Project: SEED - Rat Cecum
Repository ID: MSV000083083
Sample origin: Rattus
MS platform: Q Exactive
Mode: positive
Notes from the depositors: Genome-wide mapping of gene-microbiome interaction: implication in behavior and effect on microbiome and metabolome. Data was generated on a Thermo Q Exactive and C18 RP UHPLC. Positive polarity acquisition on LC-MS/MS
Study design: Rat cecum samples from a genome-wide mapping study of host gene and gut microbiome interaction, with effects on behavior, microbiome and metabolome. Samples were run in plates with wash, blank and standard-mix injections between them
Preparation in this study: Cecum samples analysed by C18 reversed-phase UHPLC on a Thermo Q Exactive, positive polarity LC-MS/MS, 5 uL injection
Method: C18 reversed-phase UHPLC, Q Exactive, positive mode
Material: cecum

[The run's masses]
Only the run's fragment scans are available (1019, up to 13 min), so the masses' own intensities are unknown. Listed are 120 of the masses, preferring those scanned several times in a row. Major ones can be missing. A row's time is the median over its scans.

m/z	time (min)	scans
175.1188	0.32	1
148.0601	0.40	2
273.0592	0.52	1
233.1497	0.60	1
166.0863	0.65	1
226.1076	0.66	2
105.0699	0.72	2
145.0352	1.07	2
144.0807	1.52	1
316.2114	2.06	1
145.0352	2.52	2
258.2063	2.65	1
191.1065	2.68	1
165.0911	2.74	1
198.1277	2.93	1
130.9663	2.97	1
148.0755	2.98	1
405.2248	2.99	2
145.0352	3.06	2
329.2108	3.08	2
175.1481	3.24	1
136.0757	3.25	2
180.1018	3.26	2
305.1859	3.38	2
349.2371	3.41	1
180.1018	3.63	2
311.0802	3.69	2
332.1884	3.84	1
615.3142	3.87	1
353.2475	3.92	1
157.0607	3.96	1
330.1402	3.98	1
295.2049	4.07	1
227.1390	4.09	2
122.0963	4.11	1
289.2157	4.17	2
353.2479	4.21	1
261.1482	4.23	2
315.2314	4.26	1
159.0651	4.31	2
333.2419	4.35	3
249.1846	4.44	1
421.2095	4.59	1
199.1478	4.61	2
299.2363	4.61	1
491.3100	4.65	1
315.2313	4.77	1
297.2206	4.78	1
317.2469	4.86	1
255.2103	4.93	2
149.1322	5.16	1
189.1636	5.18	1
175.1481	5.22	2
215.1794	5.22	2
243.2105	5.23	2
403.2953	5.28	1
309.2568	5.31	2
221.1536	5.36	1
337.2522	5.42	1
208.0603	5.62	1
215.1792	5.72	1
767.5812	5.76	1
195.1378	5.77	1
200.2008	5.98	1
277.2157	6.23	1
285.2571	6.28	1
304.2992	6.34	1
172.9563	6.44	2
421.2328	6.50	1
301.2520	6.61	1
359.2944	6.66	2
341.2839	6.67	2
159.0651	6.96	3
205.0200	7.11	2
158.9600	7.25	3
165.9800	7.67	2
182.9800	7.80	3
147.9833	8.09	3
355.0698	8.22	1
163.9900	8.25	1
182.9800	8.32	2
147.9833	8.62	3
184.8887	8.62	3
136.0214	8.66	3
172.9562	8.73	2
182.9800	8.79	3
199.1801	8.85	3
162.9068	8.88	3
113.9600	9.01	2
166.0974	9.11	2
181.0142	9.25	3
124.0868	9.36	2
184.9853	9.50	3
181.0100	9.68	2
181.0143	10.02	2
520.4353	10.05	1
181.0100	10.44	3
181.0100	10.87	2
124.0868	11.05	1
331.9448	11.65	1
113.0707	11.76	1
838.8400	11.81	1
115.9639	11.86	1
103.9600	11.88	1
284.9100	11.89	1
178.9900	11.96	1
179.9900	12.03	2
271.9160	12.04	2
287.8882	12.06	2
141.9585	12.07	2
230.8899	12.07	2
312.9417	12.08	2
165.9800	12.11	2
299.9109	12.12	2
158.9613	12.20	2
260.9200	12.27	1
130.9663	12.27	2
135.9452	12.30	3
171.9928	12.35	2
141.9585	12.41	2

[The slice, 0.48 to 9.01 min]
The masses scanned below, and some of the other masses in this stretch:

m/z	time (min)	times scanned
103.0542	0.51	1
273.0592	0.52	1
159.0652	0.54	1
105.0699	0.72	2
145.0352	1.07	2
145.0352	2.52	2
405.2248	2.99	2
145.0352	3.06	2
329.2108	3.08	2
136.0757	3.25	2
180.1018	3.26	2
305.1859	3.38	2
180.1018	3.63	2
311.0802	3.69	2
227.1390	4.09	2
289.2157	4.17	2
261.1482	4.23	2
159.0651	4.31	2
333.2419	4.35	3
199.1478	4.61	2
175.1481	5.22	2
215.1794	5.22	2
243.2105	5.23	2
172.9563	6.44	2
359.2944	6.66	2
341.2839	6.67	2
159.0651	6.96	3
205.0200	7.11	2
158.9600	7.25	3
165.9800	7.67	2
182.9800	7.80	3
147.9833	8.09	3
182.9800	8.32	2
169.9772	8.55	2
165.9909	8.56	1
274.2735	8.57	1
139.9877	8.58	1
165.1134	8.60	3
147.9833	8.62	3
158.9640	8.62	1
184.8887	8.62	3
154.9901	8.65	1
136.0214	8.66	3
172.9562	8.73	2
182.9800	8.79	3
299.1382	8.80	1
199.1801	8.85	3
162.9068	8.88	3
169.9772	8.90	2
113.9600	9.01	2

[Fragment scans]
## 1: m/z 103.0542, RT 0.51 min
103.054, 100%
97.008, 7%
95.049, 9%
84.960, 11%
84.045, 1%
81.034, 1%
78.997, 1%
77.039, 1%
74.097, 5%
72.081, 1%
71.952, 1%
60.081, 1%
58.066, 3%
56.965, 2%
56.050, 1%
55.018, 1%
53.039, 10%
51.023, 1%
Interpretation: Ion formula C8H7+; adduct and structure open. A better scan would help confirm this.

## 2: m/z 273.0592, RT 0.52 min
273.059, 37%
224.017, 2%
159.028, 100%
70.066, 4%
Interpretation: Ion formula probably C10H10N4NaO4+. This ion alone may not settle the call.
Fragment ions: 159.028 C5H4N4NaO+; 273.059 precursor

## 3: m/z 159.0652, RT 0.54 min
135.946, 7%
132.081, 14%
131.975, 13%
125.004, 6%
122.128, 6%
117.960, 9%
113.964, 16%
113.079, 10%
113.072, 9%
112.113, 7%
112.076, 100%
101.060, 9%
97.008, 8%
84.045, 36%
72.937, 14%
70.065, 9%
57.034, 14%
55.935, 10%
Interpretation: Ion formula probably C7H11O4+. This ion alone may not settle the call.

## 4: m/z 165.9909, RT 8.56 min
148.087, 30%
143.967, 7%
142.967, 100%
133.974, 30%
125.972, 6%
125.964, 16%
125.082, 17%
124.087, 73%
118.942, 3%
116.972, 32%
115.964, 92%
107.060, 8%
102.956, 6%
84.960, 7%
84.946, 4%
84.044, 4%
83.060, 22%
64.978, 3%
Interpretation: Formula: undetermined. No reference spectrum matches.

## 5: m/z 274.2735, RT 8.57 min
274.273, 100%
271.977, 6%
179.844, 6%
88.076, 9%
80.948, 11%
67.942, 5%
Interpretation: Ion formula probably C16H36NO2+.

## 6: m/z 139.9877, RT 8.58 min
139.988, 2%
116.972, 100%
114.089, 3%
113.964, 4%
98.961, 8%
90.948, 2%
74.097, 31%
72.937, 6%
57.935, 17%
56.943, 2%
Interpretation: Reads as inorganic or metal-containing ion.

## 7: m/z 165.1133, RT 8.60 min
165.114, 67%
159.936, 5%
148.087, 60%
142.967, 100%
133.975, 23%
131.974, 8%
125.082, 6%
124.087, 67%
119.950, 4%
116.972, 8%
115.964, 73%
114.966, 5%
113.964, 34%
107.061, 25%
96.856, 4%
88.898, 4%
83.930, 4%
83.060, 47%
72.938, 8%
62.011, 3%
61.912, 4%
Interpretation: Ion formula probably C8H13N4+.

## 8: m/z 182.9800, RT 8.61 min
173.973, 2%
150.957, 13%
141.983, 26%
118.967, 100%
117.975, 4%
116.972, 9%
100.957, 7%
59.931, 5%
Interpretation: Reads as inorganic or metal-containing ion.

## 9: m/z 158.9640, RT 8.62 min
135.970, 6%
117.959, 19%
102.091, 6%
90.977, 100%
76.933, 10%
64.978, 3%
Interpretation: Reads as salt cluster ion.

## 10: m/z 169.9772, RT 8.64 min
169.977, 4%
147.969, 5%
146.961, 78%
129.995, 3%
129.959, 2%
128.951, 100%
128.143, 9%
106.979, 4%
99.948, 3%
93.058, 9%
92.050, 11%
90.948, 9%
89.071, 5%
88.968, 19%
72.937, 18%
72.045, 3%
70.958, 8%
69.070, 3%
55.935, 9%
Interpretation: Reads as inorganic or metal-containing ion.

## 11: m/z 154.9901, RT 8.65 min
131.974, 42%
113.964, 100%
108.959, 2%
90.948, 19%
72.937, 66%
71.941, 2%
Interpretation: Reads as inorganic or metal-containing ion.

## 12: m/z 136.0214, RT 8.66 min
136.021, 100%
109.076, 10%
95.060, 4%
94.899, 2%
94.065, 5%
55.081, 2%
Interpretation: Ion formula probably C7H6NS+.

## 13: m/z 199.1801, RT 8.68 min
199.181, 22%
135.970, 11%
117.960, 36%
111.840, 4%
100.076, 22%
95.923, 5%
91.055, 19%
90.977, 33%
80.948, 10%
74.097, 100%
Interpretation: Ion formula probably C11H23N2O+.
Candidates for C11H22N2O [M+H]+, with the chance of each: 3-cyclohexyl-1,1-diethylurea, CCN(CC)C(=O)NC1CCCCC1 0.49; something else 0.51
Fragment ions: 74.097 C4H12N+; 91.055 C7H7+; 100.076 C5H10NO+; 199.181 precursor

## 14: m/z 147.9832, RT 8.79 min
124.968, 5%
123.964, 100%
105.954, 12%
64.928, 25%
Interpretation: Reads as inorganic or metal-containing ion.

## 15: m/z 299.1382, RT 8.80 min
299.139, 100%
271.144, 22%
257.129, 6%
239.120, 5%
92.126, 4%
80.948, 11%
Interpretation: Ion formula probably C17H19N2O3+.
Candidates for C17H18N2O3 [M+H]+, with the chance of each: CC(=O)Nc1ccc(N=C2C(=O)C3CCCCC3C2=O)cc1 0.07; CC(=O)C1CCc2c3c(n(C)c21)C(=O)C(N1CC1)=C(C)C3=O 0.04; CC(=O)N1CCC2(CC1)Cn1c(cc3ccccc31)C(=O)O2 0.03; something else 0.86
Fragment ions: 257.129 C15H17N2O2+; 271.144 C16H19N2O2+; 299.139 precursor

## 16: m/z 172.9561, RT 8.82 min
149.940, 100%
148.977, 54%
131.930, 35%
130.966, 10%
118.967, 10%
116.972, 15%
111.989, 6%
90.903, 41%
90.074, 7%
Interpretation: Reads as inorganic or metal-containing ion.

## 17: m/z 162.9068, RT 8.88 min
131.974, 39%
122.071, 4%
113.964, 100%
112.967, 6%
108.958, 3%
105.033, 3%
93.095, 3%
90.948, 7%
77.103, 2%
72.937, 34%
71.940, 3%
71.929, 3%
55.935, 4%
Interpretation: Reads as inorganic or metal-containing ion.

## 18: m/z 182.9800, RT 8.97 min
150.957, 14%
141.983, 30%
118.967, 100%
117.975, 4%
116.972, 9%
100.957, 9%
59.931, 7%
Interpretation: Reads as inorganic or metal-containing ion.

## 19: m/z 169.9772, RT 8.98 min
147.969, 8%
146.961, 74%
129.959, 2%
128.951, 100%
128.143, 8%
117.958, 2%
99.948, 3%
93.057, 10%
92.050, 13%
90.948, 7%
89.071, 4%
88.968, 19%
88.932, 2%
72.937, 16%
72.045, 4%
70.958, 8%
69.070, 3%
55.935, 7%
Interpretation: Reads as inorganic or metal-containing ion.

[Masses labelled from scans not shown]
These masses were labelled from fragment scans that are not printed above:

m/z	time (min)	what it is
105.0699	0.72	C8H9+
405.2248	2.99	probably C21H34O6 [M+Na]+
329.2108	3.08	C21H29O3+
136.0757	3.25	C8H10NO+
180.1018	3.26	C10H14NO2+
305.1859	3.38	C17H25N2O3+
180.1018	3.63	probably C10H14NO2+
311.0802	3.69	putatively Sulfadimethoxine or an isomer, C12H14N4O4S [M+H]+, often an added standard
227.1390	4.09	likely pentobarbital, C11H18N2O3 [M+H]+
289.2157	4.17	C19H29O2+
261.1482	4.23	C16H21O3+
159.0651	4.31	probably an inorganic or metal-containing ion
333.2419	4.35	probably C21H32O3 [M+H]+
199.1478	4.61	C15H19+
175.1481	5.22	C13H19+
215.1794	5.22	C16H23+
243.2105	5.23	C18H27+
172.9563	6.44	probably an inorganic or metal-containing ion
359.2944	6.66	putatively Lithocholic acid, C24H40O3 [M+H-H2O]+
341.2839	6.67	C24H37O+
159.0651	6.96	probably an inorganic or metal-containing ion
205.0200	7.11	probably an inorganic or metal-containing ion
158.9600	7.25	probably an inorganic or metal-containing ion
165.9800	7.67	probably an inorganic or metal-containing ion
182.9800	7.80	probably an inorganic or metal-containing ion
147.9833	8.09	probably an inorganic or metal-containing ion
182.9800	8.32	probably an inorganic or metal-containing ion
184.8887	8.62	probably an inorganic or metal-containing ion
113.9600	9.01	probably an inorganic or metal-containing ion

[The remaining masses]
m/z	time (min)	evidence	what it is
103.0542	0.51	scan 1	probably C8H7+
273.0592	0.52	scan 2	tentatively C10H10N4NaO4+
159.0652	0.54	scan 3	tentatively C7H11O4+
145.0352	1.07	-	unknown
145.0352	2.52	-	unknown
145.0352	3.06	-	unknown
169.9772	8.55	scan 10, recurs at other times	probably an inorganic or metal-containing ion (perhaps background, or a peak's tail)
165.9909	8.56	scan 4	unknown
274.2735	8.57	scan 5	tentatively C16H36NO2+
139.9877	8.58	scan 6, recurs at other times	probably an inorganic or metal-containing ion (perhaps background, or a peak's tail)
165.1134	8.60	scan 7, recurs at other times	tentatively C8H13N4+ (perhaps background, or a peak's tail)
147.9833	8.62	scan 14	probably an inorganic or metal-containing ion
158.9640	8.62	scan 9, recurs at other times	probably a salt cluster ion (perhaps background, or a peak's tail)
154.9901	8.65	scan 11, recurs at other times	probably an inorganic or metal-containing ion (perhaps background, or a peak's tail)
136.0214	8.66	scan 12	tentatively C7H6NS+
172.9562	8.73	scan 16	probably an inorganic or metal-containing ion
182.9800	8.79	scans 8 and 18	probably an inorganic or metal-containing ion
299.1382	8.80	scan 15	tentatively C17H19N2O3+
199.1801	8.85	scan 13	tentatively C11H23N2O+
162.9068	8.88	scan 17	probably an inorganic or metal-containing ion
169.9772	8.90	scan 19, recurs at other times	probably an inorganic or metal-containing ion (perhaps background, or a peak's tail)